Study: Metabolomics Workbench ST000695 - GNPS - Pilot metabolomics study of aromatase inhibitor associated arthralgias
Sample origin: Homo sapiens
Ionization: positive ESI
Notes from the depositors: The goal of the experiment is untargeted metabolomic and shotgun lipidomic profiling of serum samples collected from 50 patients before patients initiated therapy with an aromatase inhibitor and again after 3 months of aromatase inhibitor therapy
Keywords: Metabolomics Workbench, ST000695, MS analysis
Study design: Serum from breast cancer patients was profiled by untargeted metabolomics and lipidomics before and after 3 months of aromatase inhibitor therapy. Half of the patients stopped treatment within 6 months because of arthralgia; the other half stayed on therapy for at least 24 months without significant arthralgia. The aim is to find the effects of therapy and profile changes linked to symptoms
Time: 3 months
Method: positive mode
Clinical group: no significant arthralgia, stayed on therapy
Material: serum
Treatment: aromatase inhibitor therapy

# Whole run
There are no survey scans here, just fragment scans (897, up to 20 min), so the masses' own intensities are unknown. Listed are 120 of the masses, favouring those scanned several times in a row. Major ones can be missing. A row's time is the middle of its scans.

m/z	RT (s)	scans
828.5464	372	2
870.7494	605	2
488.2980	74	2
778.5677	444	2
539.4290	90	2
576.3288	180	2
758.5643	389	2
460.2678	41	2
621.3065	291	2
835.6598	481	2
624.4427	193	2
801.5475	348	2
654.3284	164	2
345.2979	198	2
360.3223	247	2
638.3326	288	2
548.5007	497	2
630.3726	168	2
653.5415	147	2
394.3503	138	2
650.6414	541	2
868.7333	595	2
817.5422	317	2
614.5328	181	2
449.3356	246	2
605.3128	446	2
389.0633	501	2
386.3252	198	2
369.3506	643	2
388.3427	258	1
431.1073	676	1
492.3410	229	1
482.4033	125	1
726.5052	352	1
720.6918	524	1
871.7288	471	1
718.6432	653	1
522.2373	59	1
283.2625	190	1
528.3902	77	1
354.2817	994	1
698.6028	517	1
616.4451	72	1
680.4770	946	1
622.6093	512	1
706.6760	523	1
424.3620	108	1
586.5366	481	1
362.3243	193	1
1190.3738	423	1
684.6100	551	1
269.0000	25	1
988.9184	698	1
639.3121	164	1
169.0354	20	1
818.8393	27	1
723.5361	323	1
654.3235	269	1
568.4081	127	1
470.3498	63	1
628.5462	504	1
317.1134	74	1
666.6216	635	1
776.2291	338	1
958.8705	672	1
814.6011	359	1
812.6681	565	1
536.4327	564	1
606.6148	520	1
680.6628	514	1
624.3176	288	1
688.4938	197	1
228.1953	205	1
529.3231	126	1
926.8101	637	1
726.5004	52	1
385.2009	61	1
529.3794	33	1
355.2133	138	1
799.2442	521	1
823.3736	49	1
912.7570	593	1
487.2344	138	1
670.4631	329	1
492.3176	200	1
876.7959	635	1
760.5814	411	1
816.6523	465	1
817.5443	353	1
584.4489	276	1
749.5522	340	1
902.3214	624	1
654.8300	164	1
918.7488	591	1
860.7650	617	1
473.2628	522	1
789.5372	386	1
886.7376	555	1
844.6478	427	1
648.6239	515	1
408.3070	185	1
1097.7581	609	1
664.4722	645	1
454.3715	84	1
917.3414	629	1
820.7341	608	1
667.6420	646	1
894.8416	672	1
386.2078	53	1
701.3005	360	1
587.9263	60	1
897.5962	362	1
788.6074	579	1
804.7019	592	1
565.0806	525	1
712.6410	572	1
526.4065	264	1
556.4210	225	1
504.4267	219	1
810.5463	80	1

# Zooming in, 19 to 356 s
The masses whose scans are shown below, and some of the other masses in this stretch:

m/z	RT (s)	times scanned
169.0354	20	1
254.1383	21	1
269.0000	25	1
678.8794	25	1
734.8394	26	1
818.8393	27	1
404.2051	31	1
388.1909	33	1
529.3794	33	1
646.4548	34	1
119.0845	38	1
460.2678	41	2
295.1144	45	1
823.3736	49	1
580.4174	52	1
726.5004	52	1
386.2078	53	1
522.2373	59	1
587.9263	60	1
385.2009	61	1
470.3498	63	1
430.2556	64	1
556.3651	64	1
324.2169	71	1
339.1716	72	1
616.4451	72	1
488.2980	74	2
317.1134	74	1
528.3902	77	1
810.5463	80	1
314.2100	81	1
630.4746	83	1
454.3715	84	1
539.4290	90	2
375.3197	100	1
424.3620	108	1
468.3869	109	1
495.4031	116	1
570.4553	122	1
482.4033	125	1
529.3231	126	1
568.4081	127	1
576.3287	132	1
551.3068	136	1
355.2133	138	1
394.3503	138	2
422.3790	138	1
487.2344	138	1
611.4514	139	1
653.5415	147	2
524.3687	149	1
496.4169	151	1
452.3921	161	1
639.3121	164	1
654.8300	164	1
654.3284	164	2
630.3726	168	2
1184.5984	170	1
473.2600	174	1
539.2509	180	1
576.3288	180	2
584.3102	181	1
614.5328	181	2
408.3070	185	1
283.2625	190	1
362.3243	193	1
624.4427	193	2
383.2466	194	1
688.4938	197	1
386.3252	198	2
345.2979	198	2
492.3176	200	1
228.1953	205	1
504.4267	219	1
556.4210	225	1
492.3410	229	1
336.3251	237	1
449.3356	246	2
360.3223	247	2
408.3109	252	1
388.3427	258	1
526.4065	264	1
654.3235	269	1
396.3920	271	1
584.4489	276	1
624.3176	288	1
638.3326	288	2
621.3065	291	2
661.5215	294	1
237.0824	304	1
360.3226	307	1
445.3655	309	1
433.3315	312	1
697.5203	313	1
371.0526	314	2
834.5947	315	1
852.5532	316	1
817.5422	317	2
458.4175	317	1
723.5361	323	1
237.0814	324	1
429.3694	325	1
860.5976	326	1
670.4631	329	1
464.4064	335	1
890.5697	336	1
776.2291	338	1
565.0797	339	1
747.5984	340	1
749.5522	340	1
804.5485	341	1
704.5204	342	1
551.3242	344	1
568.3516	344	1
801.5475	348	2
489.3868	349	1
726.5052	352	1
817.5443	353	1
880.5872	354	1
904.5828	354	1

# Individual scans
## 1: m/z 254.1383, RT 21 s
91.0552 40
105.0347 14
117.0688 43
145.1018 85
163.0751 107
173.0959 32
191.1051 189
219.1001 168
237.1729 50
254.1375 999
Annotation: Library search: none. No confident formula. Fragments with one fitting formula: 145.1018 C11H13+, 91.0552 C7H7+.

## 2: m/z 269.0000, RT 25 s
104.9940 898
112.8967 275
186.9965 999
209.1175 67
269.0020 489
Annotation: Reads as salt cluster ion (C6H9O6Na4+).

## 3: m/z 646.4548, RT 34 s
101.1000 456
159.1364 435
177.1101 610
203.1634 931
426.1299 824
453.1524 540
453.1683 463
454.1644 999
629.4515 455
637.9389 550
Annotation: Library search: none. No confident formula.

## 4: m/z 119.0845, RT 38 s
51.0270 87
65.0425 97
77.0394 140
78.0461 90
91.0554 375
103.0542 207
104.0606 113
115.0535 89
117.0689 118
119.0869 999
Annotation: Composition C9H11+; not identified further. Class: Benzene and substituted derivatives.
Peak formulas, by exact mass: 119.0869: C9H11+ precursor; 103.0542: C8H7+; 91.0554: C7H7+; 78.0461: C6H6+•; 77.0394: C6H5+

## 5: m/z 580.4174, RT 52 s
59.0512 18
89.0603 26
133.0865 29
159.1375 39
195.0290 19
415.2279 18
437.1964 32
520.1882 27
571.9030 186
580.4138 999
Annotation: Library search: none. No confident formula. Fragments with one fitting formula: 89.0603 C4H9O2+.

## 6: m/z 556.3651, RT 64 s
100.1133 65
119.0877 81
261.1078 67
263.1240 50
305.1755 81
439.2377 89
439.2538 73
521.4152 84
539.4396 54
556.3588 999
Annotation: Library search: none. No confident formula. Fragments with one fitting formula: 100.1133 C6H14N+.

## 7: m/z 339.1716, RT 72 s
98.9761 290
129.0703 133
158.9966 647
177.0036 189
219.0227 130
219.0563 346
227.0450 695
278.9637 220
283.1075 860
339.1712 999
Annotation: Best ion formula, uncertain: C20H23N2O3+.

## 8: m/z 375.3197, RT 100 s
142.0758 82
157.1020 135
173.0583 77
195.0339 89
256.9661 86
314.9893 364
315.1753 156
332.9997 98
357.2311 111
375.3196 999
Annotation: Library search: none. No confident formula. Fragments with one fitting formula: 157.1020 C12H13+.

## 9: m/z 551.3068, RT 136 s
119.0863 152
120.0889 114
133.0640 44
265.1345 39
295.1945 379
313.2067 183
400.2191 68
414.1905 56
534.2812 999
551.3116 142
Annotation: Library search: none. Formula candidates: C27H43N4O8+, score 0.16; C33H41F2N2O3+, score 0.14; C28H47N4O3S2+, score 0.10. Fragments with one fitting formula: 119.0863 C9H11+.

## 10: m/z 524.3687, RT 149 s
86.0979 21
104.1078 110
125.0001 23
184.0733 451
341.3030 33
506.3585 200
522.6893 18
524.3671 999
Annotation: lysophosphatidylcholine; LPC 18:0; C26H54NO7P; [M+H]+.
Peak formulas, by exact mass: 524.3671: C26H55NO7P+ precursor; 506.3585: C26H53NO6P+; 184.0733: C5H15NO4P+; 125.0001: C2H6O4P+; 104.1078: C5H14NO+

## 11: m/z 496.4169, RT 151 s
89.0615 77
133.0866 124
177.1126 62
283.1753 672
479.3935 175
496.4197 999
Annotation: Likely formula C26H54O7 ([M+NH4]+, ion C26H58NO7+). Class: Organooxygen compounds.
Peak formulas, by exact mass: 496.4197: C26H58NO7+ precursor; 479.3935: C26H55O7+; 283.1753: C12H27O7+

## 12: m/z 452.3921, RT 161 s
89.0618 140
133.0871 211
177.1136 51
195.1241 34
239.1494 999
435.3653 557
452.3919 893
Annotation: Likely formula C24H50O6 ([M+NH4]+, ion C24H54NO6+). Class: Organooxygen compounds.
Peak formulas, by exact mass: 452.3919: C24H54NO6+ precursor; 239.1494: C10H23O6+
Candidates for C24H50O6 [M+NH4]+, with the chance of each: CCCCCCCCCCCCCCOCCOCCOCCOCCOCCO, p=43%; CCCCCCCCCCCCC(C)OCCOCCOCCOCCOCCO (in silico), p=5%; none of these, p=52%

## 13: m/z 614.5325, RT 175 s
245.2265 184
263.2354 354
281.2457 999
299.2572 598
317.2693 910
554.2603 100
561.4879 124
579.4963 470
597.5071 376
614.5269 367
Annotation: Composition C36H72NO6+; not identified further.
Peak formulas, by exact mass: 597.5071: C36H69O6+; 579.4963: C36H67O5+; 561.4879: C36H65O4+; 317.2693: C18H37O4+; 299.2572: C18H35O3+; 245.2265: C18H29+

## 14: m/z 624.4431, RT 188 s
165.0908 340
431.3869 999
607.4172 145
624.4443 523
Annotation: Likely formula C35H58O8 ([M+NH4]+, ion C35H62NO8+). Class: Prenol lipids.
Peak formulas, by exact mass: 624.4443: C35H62NO8+ precursor; 607.4172: C35H59O8+; 431.3869: C29H51O2+; 165.0908: C10H13O2+
Candidates for C35H58O8 [M+NH4]+, with the chance of each: Cc1c(C)c2c(c(C)c1OC1OC(C(=O)O)C(O)C(O)C1O)CCC(C)(CCCC(C)CCCC(C)CCCC(C)C)O2 (in silico), p=23%; none of these, p=77%

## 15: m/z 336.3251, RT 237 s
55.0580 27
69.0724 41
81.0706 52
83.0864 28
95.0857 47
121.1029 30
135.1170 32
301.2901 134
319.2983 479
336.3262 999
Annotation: Composition C22H42NO+; not identified further.
Peak formulas, by exact mass: 336.3262: C22H42NO+ precursor; 319.2983: C22H39O+; 301.2901: C22H37+; 135.1170: C10H15+; 95.0857: C7H11+; 83.0864: C6H11+; 81.0706: C6H9+

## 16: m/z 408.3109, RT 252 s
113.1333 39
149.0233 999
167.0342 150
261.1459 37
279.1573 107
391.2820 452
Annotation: Likely formula C24H38O4 ([M+NH4]+, ion C24H42NO4+). Class: Benzene and substituted derivatives.
Peak formulas, by exact mass: 167.0342: C8H7O4+; 149.0233: C8H5O3+
Candidates for C24H38O4 [M+NH4]+, with the chance of each: Bis(2-ethylhexyl) terephthalate, CCCCC(CC)COC(=O)c1ccc(C(=O)OCC(CC)CCCC)cc1, p=43%; bis(2-ethylhexyl) benzene-1,3-dicarboxylate, CCCCC(CC)COC(=O)c1cccc(C(=O)OCC(CC)CCCC)c1, p=5%; none of these, p=52%

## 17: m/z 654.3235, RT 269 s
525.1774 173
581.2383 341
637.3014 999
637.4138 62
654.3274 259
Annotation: Best ion formula, uncertain: C33H54NO8P2+. This scan alone may not settle the call.

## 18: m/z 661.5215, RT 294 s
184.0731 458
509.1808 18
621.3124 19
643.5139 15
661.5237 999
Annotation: [M+H]+ of SM 31:1;O2, C36H73N2O6P (rule-based lipid annotation). Sum composition; the individual chains are not resolved.
Peak formulas, by exact mass: 661.5237: C36H74N2O6P+ precursor; 184.0731: C5H15NO4P+

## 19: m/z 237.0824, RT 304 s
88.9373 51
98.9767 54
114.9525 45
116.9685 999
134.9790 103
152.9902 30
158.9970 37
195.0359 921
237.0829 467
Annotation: Reads as inorganic or metal-containing ion.

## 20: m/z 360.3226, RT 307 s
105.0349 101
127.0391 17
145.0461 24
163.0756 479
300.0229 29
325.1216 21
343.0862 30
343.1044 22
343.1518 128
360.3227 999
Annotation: Best ion formula, uncertain: C22H43NNaO+. This ion alone may not settle the call.

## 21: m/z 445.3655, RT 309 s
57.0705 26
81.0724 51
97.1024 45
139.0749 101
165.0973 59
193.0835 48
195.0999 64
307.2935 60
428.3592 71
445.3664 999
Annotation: Best ion formula, uncertain: C29H49O3+. This scan alone may not settle the call.

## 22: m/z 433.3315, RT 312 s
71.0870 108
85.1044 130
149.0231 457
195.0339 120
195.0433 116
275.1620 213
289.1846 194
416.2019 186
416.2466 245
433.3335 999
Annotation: Composition C27H45O4+; not identified further. This scan alone may not settle the call.

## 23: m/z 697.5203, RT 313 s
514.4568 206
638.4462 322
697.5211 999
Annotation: Best ion formula, uncertain: C37H75N2NaO6P+. This scan alone may not settle the call.

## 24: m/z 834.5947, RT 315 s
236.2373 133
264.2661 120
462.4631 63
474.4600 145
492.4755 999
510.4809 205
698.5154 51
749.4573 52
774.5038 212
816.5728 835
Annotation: A weak lead: Hex2Cer 32:1;O2, C44H83NO13, [M+H]+.

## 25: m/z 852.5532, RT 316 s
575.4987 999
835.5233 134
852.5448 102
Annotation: Fragments are those of a phosphatidylinositol. Mass fits PI 34:2, C43H79O13P, as [M+NH4]+.

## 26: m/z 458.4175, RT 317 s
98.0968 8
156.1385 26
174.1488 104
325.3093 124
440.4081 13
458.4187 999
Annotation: Likely formula C27H55NO4 ([M+H]+, ion C27H56NO4+). Class: Fatty Acyls.
Peak formulas, by exact mass: 458.4187: C27H56NO4+ precursor; 440.4081: C27H54NO3+; 325.3093: C21H41O2+; 174.1488: C9H20NO2+; 156.1385: C9H18NO+; 98.0968: C6H12N+
Candidates for C27H55NO4 [M+H]+, with the chance of each: CCCCCCCCCCCCCCCCCC(=O)OC(C)CN(CC(C)O)CC(C)O (in silico), p=10%; none of these, p=90%

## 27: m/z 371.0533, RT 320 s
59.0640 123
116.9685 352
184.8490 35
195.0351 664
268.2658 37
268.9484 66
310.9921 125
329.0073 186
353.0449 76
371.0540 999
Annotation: Reads as metal adduct ion.

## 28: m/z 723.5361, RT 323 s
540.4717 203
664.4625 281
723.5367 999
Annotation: Composition C39H77N2NaO6P+; not identified further. This scan alone may not settle the call.

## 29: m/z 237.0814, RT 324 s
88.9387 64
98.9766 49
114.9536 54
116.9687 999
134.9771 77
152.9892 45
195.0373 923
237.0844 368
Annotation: Reads as inorganic or metal-containing ion.

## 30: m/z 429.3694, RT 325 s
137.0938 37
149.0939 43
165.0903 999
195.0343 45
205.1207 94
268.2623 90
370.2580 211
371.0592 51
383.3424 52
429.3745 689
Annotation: Composition C29H49O2+; not identified further.
Peak formulas, by exact mass: 429.3745: C29H49O2+ precursor; 165.0903: C10H13O2+

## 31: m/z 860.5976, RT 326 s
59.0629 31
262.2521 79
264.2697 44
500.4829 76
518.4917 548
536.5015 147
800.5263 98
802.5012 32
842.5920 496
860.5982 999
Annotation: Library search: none. No confident formula. Mass differences fit H2O to 842.5920, C12H20O10 to 536.5015.

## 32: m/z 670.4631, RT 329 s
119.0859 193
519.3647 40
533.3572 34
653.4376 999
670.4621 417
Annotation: Likely formula C40H60O7 ([M+NH4]+, ion C40H64NO7+).
Peak formulas, by exact mass: 670.4621: C40H64NO7+ precursor; 653.4376: C40H61O7+; 119.0859: C9H11+

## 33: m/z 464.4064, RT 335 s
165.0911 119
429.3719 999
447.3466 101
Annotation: Likely formula C29H50O3 ([M+NH4]+, ion C29H54NO3+). Class: Prenol lipids.
Peak formulas, by exact mass: 429.3719: C29H49O2+; 165.0911: C10H13O2+

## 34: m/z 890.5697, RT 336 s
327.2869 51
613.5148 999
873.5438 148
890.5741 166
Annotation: Likely formula C46H81O13P ([M+NH4]+, ion C46H85NO13P+). Class: Glycerophospholipids.

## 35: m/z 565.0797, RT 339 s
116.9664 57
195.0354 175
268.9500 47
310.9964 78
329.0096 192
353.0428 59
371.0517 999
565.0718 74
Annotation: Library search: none. Formula candidates: C16H27N2O16P2+, score 0.11.

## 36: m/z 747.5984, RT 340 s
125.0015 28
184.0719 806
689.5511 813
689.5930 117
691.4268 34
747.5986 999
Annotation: Likely the lipid SM 36:1;O3 (C41H83N2O7P, [M+H]+).
Peak formulas, by exact mass: 747.5986: C41H84N2O7P+ precursor; 689.5930: C39H82N2O5P+; 689.5511: C39H78O7P+

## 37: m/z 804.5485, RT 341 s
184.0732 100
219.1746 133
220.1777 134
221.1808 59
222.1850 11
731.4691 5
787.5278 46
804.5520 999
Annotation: Fragments are those of a phosphatidylcholine. Mass fits PC 38:7, C46H78NO8P, as [M+H]+. Sum composition; the individual chains are not resolved.
Peak formulas, by exact mass: 804.5520: C46H79NO8P+ precursor; 787.5278: C46H76O8P+; 219.1746: C15H23O+; 184.0732: C5H15NO4P+

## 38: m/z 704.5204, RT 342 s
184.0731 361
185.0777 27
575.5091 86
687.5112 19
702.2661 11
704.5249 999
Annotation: PC 30:1, C38H74NO8P, [M+H]+; phosphatidylcholine by its class-specific fragments. Sum composition; the individual chains are not resolved.
Peak formulas, by exact mass: 704.5249: C38H75NO8P+ precursor; 184.0731: C5H15NO4P+

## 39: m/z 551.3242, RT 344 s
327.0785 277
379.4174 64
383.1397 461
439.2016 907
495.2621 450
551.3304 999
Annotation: Tentatively bis(2,4-ditert-butylphenyl) phenyl phosphate, CC(C)(C)c1ccc(OP(=O)(Oc2ccccc2)Oc2ccc(C(C)(C)C)cc2C(C)(C)C)c(C(C)(C)C)c1 (C34H47O4P, [M+H]+). Class: Organic phosphoric acids and derivatives.
Peak formulas, by exact mass: 551.3304: C34H48O4P+ precursor; 439.2016: C26H32O4P+; 383.1397: C22H24O4P+; 327.0785: C18H16O4P+
Candidates for C34H47O4P [M+H]+, with the chance of each: bis(2,4-ditert-butylphenyl) phenyl phosphate, CC(C)(C)c1ccc(OP(=O)(Oc2ccccc2)Oc2ccc(C(C)(C)C)cc2C(C)(C)C)c(C(C)(C)C)c1, p=55%; none of these, p=45%

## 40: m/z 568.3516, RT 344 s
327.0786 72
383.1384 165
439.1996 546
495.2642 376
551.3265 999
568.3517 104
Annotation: Appears at about the same time as scan 39, and together they fit one molecule, C34H47O4P, as [M+H]+ there and [M+NH4]+ here. That would make the ion C34H51NO4P+.
Peak formulas, by exact mass: 568.3517: C34H51NO4P+ precursor; 551.3265: C34H48O4P+; 495.2642: C30H40O4P+; 327.0786: C18H16O4P+
Candidates for C34H47O4P [M+NH4]+, with the chance of each: bis(2,4-ditert-butylphenyl) phenyl phosphate, CC(C)(C)c1ccc(OP(=O)(Oc2ccccc2)Oc2ccc(C(C)(C)C)cc2C(C)(C)C)c(C(C)(C)C)c1, p=22%; CC(C)(C)c1ccc(OP(=O)(Oc2ccc(C(C)(C)C)cc2)Oc2ccc(C(C)(C)C)cc2C(C)(C)C)cc1 (in silico), p=12%; none of these, p=66%

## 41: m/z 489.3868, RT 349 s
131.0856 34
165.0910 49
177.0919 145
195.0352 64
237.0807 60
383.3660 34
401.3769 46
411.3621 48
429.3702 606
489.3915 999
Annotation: Composition C31H53O4+; not identified further.

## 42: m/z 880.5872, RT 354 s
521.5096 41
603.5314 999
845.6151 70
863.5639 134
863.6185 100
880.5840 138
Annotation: Lipid: PI 36:2 (C45H83O13P, [M+NH4]+).
Peak formulas, by exact mass: 880.5840: C45H87NO13P+ precursor; 863.5639: C45H84O13P+

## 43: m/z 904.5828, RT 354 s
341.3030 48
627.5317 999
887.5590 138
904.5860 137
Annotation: Likely formula C47H83O13P ([M+NH4]+, ion C47H87NO13P+). Class: Glycerophospholipids.

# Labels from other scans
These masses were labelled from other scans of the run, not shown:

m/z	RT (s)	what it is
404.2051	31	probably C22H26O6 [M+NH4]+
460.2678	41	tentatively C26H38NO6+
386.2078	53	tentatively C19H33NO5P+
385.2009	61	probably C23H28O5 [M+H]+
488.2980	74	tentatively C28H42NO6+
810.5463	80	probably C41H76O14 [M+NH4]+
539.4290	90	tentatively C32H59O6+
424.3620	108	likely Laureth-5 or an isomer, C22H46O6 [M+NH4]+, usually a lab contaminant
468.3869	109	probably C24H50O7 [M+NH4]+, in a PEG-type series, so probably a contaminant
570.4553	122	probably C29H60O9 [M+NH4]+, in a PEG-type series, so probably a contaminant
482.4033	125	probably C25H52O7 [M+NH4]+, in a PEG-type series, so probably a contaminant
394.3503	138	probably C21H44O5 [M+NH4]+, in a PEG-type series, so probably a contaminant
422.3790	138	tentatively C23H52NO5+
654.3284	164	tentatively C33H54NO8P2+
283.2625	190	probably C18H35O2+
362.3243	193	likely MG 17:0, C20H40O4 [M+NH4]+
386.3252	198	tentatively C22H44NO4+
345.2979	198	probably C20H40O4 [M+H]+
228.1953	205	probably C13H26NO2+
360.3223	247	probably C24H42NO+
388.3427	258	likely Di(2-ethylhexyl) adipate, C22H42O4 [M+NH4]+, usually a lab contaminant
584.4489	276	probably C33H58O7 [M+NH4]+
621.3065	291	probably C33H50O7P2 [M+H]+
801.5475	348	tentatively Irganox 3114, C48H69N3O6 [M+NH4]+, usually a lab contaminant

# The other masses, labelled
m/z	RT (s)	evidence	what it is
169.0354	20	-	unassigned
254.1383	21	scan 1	unassigned
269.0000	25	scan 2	probably a salt cluster ion
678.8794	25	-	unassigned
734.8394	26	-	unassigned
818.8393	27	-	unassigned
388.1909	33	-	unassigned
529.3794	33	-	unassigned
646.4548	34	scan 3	unassigned
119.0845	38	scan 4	C9H11+
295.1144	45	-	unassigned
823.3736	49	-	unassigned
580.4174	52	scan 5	unassigned
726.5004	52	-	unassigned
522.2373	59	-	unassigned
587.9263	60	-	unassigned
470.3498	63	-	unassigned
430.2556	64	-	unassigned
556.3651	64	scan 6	unassigned
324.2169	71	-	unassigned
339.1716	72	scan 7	tentatively C20H23N2O3+
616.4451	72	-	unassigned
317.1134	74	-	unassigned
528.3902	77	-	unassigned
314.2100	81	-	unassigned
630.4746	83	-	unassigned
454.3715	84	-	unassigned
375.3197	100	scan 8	unassigned
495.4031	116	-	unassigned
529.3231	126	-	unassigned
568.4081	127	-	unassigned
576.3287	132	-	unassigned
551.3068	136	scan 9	unassigned
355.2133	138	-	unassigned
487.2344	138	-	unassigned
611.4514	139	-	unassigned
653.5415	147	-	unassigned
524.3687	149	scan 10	LPC 18:0, C26H54NO7P [M+H]+
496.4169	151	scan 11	probably C26H54O7 [M+NH4]+
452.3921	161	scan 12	probably C24H50O6 [M+NH4]+
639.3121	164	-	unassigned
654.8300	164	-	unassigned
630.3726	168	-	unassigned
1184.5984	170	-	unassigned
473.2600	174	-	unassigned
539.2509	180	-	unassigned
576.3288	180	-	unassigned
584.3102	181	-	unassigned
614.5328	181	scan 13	C36H72NO6+
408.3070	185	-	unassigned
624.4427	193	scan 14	probably C35H58O8 [M+NH4]+
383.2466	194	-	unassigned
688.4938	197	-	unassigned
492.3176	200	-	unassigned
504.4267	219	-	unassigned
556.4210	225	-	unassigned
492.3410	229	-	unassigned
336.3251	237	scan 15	C22H42NO+
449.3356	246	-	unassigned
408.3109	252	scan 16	probably C24H38O4 [M+NH4]+
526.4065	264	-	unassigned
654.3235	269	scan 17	tentatively C33H54NO8P2+
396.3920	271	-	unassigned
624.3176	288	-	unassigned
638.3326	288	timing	probably [M+NH4]+ of the molecule that gives 621.3065 (C33H50O7P2)
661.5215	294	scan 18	SM 31:1;O2, C36H73N2O6P [M+H]+
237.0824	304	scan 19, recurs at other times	probably an inorganic or metal-containing ion (perhaps background, or a peak's tail)
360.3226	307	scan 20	tentatively C22H43NNaO+
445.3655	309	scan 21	tentatively C29H49O3+
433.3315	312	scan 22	probably C27H45O4+
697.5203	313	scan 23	tentatively C37H75N2NaO6P+
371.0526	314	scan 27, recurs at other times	probably a metal adduct ion (perhaps background, or a peak's tail)
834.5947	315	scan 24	tentatively Hex2Cer 32:1;O2, C44H83NO13 [M+H]+
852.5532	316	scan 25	PI 34:2, C43H79O13P [M+NH4]+
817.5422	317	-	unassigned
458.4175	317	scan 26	probably C27H55NO4 [M+H]+
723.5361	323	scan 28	probably C39H77N2NaO6P+
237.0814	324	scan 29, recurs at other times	probably an inorganic or metal-containing ion (perhaps background, or a peak's tail)
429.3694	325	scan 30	C29H49O2+
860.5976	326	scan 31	unassigned
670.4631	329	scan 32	probably C40H60O7 [M+NH4]+
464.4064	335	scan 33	probably C29H50O3 [M+NH4]+
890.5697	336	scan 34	probably C46H81O13P [M+NH4]+
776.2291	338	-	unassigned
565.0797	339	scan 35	unassigned
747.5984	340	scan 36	likely SM 36:1;O3, C41H83N2O7P [M+H]+
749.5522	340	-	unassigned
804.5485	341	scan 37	PC 38:7, C46H78NO8P [M+H]+
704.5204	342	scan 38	PC 30:1, C38H74NO8P [M+H]+
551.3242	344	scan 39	tentatively bis(2,4-ditert-butylphenyl) phenyl phosphate, C34H47O4P [M+H]+, usually a lab contaminant
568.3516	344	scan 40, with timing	probably [M+NH4]+ of the molecule that gives 551.3242 (tentatively bis(2,4-ditert-butylphenyl) phenyl phosphate), usually a lab contaminant
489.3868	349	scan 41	probably C31H53O4+
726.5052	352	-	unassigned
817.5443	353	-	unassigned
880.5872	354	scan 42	PI 36:2, C45H83O13P [M+NH4]+
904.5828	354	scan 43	probably C47H83O13P [M+NH4]+

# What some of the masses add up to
- At 291 s, 2 masses probably come from one molecule, C33H50O7P2: 621.3065 [M+H]+ and 638.3326 [M+NH4]+.
- At 344 s, 2 masses probably come from one molecule, tentatively bis(2,4-ditert-butylphenyl) phenyl phosphate (C34H47O4P), usually a lab contaminant: 551.3242 [M+H]+ and 568.3516 [M+NH4]+.